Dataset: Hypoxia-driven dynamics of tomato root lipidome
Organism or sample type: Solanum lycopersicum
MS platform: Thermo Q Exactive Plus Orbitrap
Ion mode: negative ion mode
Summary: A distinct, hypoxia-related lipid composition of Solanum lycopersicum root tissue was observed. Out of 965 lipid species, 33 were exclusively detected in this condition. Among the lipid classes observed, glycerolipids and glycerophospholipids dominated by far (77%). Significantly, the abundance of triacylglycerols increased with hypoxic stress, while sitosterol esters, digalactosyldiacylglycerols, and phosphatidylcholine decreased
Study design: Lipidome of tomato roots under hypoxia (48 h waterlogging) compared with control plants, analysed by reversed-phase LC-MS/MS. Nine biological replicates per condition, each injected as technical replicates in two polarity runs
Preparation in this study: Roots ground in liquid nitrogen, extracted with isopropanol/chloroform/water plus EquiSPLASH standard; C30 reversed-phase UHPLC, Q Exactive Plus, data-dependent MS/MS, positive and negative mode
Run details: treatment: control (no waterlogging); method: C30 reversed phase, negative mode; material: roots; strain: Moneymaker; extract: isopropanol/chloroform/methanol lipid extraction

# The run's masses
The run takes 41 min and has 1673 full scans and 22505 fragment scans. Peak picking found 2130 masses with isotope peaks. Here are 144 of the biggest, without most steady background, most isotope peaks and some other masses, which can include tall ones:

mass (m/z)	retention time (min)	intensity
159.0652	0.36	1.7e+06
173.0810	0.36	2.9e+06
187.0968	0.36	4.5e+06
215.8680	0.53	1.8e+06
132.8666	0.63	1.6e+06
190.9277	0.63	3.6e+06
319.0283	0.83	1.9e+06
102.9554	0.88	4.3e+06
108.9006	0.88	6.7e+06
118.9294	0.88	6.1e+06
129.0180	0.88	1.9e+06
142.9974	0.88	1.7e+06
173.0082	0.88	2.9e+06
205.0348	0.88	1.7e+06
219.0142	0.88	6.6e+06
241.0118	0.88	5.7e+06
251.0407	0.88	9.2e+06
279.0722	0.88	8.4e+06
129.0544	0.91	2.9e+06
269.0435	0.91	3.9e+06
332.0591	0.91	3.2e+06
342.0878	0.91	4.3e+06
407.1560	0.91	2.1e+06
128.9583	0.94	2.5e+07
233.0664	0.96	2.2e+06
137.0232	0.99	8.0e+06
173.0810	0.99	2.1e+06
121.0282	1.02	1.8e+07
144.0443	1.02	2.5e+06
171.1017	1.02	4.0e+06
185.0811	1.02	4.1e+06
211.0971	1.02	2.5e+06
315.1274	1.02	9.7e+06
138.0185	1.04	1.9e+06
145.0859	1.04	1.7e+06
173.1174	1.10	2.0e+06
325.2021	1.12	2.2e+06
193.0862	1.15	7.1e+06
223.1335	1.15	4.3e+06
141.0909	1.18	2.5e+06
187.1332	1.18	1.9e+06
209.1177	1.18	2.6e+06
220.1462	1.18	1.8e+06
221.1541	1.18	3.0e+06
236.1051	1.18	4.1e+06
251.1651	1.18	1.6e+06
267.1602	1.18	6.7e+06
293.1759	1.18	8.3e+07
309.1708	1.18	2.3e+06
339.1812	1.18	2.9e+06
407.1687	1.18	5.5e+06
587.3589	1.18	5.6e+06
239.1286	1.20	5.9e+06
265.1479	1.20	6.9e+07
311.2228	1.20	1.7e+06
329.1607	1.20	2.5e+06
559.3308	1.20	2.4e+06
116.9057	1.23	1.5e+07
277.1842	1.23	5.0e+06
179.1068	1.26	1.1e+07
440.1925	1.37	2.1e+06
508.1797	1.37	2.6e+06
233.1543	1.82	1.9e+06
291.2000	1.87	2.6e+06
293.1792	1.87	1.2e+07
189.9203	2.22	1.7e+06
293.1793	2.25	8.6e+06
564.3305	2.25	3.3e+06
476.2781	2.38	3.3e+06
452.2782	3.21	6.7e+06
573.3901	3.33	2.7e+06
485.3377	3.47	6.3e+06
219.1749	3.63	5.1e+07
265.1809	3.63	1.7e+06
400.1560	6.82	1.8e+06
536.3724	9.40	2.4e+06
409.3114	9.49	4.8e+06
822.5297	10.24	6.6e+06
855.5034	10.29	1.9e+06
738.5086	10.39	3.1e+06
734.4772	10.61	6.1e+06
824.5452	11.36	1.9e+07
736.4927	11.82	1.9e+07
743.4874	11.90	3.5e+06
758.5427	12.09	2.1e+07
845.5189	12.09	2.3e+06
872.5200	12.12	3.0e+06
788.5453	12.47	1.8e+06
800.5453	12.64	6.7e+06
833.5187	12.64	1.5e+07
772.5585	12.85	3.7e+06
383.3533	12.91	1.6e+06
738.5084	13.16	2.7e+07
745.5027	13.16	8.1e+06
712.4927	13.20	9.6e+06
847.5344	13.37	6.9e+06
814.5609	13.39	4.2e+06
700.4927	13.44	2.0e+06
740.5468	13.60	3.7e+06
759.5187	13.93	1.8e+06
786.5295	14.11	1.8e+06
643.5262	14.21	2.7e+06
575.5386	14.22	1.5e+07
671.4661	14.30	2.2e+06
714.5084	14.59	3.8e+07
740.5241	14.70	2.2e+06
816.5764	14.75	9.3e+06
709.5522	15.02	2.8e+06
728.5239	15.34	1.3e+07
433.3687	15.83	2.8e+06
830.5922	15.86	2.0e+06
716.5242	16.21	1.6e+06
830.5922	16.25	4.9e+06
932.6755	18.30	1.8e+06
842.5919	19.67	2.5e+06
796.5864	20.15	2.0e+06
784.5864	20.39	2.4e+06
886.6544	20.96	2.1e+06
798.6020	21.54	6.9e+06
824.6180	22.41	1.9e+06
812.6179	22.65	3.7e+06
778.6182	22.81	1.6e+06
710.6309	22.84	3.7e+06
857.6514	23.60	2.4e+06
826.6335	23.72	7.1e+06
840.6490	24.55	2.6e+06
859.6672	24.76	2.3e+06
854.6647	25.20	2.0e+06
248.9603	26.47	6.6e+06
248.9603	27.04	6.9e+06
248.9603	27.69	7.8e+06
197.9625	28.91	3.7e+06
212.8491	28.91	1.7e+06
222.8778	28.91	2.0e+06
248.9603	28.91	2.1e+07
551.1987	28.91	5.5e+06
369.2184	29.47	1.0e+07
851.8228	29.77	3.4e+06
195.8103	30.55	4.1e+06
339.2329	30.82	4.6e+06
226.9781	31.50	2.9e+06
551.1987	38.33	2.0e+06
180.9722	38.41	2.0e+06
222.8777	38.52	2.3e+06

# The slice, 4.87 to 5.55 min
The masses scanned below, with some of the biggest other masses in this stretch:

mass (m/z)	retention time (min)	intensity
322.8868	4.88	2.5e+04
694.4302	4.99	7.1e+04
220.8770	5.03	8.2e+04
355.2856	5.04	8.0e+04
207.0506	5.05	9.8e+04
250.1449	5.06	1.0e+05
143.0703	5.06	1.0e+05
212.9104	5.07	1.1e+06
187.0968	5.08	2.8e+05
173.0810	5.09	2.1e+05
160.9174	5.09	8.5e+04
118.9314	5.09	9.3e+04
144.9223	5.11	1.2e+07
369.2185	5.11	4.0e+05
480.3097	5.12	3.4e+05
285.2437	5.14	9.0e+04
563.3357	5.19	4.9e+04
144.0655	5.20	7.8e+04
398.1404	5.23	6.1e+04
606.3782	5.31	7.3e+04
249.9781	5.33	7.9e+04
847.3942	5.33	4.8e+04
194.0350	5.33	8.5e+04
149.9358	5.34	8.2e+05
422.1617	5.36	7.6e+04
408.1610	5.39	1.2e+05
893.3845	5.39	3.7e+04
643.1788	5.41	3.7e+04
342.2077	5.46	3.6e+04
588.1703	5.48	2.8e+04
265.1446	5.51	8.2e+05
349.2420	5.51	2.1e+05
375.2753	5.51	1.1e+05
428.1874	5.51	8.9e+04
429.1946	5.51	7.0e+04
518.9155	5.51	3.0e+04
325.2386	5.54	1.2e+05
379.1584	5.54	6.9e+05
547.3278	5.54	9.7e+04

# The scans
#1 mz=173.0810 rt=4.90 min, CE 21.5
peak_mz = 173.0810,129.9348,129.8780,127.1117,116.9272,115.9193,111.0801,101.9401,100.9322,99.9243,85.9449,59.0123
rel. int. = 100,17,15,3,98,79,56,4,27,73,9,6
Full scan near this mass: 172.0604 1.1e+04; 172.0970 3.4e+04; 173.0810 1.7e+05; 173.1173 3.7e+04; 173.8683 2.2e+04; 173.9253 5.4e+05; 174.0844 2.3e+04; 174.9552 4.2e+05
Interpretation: Likely inorganic or metal-containing ion.

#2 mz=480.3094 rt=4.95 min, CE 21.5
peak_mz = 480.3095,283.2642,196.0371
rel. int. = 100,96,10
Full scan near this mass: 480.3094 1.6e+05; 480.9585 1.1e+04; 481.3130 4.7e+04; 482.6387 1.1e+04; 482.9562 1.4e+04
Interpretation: A weak lead: LPE 18:0, C23H48NO7P, [M-H]-.
Fragment ions: 480.3095 precursor; 283.2642 C18H35O2-; 196.0371 C5H11NO5P-

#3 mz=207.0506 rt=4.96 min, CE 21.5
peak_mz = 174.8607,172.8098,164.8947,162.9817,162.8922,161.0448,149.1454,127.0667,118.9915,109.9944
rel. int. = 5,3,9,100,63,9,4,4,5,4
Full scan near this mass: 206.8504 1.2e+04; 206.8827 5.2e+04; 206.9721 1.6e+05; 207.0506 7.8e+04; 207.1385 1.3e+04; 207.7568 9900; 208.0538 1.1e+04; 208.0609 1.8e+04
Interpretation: Likely inorganic or metal-containing ion. The spectrum may be mixed.

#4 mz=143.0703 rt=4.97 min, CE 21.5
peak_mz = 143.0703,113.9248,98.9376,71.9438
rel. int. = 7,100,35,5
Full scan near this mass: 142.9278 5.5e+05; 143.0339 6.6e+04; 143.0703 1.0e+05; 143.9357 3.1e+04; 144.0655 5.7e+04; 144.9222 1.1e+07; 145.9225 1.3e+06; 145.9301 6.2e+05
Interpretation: Likely inorganic or metal-containing ion. This scan alone may not settle the call. The spectrum may be mixed.

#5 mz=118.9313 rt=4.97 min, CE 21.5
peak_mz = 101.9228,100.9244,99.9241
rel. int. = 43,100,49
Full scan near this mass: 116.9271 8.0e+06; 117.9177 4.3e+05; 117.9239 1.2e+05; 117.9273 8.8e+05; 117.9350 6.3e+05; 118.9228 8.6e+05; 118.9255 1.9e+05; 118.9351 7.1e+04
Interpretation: Likely inorganic or metal-containing ion. The spectrum may be mixed.

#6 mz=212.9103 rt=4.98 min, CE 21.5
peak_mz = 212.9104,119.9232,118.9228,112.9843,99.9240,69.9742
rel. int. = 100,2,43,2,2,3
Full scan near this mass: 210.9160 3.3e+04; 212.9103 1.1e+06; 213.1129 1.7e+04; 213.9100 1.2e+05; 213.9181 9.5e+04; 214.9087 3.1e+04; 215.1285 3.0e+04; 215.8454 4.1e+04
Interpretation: Likely inorganic or metal-containing ion.

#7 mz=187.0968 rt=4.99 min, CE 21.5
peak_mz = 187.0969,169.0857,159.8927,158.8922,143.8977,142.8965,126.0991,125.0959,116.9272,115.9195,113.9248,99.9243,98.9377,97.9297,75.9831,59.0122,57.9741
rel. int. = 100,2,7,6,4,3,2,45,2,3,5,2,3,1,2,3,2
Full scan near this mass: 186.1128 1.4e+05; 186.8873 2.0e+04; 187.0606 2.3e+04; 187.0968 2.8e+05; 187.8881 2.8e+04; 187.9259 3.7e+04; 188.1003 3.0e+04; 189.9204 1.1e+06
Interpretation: Likely inorganic or metal-containing ion. This scan alone may not settle the call.

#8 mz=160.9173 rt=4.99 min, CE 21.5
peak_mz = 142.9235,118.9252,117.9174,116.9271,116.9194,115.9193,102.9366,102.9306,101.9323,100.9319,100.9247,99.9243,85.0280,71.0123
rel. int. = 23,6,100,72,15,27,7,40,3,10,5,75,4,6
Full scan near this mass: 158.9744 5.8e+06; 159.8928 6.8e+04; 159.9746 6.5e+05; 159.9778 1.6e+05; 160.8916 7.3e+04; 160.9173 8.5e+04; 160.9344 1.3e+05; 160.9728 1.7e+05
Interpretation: Likely inorganic or metal-containing ion. The spectrum may be mixed.

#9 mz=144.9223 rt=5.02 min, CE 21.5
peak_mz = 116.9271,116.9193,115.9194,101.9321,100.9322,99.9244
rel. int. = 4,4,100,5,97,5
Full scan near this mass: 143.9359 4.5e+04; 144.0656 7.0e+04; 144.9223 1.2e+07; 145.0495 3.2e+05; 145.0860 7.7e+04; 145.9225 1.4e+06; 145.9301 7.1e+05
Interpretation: Likely inorganic or metal-containing ion.

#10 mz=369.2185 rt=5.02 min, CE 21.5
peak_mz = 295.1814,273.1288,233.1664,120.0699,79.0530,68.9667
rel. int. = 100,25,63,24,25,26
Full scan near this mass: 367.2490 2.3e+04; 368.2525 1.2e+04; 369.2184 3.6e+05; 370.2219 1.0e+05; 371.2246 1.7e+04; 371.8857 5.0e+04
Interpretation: Tentative composition C22H29N2O3-. This scan alone may not settle the call.
Fragment ions: 295.1814 C19H23N2O- (loss of C3H6O2); 273.1288 C20H17O-; 233.1664 C14H21N2O-; 120.0699 C7H8N2-•

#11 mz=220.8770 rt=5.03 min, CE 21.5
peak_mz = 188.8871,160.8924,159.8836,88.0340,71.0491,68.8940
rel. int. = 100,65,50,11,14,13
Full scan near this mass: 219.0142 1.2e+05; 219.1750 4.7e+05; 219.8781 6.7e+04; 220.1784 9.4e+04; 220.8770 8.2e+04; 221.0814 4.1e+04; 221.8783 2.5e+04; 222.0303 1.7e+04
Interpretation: Likely inorganic or metal-containing ion. The spectrum may be mixed.

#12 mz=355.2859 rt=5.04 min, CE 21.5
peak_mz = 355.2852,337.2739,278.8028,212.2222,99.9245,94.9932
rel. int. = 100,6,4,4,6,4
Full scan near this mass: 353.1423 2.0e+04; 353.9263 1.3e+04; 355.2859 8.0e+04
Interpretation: The ion is C21H39O4-.

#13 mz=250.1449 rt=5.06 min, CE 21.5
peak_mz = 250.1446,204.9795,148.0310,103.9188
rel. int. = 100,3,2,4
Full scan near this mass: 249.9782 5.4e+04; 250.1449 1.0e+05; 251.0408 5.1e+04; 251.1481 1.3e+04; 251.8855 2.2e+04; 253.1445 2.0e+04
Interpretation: Likely inorganic or metal-containing ion. This scan alone may not settle the call.

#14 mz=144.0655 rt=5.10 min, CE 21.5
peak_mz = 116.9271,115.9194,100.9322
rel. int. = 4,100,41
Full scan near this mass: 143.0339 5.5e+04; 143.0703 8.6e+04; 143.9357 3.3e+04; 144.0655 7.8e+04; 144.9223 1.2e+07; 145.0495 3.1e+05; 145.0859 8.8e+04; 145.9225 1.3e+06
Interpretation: Likely inorganic or metal-containing ion.

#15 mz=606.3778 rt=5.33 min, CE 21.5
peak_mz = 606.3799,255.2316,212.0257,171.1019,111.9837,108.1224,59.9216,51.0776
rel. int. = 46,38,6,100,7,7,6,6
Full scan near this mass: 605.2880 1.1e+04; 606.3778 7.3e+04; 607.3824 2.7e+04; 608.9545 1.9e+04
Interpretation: A weak lead: PE 25:1;O, C30H58NO9P, [M-H]-.
Fragment ions: 606.3799 precursor; 171.1019 C9H15O3-

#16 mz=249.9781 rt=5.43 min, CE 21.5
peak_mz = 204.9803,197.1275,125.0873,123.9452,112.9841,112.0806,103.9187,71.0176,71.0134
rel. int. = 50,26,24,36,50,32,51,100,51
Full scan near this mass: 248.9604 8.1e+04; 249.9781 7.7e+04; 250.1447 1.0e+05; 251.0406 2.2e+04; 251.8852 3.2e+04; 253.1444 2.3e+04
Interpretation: Likely inorganic or metal-containing ion. This scan alone may not settle the call. The spectrum may be mixed.

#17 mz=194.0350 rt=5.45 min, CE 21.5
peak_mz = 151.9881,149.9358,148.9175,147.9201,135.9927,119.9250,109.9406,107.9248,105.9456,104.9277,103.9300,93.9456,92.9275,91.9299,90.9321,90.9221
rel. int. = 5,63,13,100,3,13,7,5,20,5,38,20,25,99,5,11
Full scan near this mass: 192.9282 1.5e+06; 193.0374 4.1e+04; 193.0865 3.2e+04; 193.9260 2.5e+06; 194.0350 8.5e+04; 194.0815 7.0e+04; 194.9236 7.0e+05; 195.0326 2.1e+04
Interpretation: Likely inorganic or metal-containing ion. The spectrum may be mixed.

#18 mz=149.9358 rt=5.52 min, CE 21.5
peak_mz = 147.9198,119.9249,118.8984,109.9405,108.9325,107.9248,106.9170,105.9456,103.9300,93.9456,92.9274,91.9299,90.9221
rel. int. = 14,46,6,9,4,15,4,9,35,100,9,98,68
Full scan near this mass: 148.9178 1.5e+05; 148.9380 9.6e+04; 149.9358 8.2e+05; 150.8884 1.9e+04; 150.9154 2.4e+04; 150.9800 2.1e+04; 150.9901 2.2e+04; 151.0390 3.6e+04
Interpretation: Likely inorganic or metal-containing ion.

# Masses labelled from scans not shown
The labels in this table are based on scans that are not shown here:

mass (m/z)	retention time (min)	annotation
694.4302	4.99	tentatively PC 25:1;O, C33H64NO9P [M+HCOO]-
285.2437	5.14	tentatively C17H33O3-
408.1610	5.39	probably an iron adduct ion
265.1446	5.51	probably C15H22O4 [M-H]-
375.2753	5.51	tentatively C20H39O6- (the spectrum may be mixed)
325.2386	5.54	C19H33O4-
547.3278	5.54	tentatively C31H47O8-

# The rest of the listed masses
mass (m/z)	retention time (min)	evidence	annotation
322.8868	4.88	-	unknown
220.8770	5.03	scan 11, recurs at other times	probably an inorganic or metal-containing ion (perhaps background, or a peak's tail)
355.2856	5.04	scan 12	probably C21H39O4-
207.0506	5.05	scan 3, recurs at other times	probably an inorganic or metal-containing ion (perhaps background, or a peak's tail)
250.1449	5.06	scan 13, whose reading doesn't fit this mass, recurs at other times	unknown (perhaps background, or a peak's tail)
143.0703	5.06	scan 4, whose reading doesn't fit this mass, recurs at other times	unknown (perhaps background, or a peak's tail)
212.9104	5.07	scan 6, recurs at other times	probably an inorganic or metal-containing ion (perhaps background, or a peak's tail)
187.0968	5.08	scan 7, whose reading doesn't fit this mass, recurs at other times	unknown (perhaps background, or a peak's tail)
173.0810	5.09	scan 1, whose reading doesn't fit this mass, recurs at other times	unknown (perhaps background, or a peak's tail)
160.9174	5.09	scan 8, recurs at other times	probably an inorganic or metal-containing ion (perhaps background, or a peak's tail)
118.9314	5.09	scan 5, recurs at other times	probably an inorganic or metal-containing ion (perhaps background, or a peak's tail)
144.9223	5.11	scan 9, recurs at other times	probably an inorganic or metal-containing ion (perhaps background, or a peak's tail)
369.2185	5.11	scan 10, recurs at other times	tentatively C22H29N2O3- (perhaps background, or a peak's tail)
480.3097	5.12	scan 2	tentatively LPE 18:0, C23H48NO7P [M-H]-
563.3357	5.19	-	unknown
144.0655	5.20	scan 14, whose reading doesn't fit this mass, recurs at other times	unknown (perhaps background, or a peak's tail)
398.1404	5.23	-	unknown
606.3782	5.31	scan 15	tentatively PE 25:1;O, C30H58NO9P [M-H]-
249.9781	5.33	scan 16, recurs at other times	probably an inorganic or metal-containing ion (perhaps background, or a peak's tail)
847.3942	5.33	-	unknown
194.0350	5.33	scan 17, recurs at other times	probably an inorganic or metal-containing ion (perhaps background, or a peak's tail)
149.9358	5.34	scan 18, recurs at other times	probably an inorganic or metal-containing ion (perhaps background, or a peak's tail)
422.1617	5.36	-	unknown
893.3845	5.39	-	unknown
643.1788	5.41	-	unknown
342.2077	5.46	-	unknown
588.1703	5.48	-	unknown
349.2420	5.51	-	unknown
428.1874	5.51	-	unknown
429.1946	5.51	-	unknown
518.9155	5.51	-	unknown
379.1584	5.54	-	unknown